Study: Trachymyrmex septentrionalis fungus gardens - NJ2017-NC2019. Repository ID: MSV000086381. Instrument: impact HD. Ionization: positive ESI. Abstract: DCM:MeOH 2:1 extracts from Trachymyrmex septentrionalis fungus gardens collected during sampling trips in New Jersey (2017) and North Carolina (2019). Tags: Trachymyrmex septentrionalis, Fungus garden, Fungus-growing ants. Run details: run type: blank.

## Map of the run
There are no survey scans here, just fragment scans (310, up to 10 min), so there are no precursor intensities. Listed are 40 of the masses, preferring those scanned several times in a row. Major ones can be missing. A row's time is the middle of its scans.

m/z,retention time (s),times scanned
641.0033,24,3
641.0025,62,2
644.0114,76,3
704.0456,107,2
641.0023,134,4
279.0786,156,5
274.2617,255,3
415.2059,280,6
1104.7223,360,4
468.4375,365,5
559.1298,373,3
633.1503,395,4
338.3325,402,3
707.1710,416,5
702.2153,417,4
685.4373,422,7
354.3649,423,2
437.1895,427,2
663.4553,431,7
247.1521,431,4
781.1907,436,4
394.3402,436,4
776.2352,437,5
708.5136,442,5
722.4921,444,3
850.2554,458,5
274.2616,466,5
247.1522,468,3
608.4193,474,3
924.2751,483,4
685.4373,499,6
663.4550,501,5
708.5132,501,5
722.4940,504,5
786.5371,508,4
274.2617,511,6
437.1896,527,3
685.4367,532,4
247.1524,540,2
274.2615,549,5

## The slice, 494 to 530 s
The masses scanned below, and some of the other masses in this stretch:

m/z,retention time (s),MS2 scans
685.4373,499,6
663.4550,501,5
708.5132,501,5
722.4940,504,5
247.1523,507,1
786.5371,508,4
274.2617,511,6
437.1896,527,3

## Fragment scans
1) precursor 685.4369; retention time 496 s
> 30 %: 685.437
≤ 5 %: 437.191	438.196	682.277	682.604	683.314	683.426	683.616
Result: The ion is C42H63NaO4P+. Another ion of the same compound would help confirm this.

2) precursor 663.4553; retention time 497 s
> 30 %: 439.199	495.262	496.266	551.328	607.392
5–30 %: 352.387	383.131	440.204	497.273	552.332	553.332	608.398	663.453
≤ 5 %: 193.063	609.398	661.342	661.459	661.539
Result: The ion is C42H64O4P+. This scan alone may not settle the call.

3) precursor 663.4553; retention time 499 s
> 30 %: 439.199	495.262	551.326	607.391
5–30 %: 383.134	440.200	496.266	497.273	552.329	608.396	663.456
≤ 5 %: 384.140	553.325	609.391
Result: The ion is C42H64O4P+. This scan alone may not settle the call.

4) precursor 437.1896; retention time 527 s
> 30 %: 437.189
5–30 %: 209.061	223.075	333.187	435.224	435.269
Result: Tentative composition C25H29N2O3S+. This scan alone may not settle the call.

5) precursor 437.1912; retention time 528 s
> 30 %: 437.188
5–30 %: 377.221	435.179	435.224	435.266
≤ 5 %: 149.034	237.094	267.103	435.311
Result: Tentative composition C25H29N2O3S+. This scan alone may not settle the call.

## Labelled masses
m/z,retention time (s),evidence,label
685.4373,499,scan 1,probably C42H63NaO4P+
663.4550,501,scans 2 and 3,probably C42H64O4P+
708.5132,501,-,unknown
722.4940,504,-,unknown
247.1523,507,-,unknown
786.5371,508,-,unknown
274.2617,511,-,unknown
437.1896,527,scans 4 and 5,tentatively C25H29N2O3S+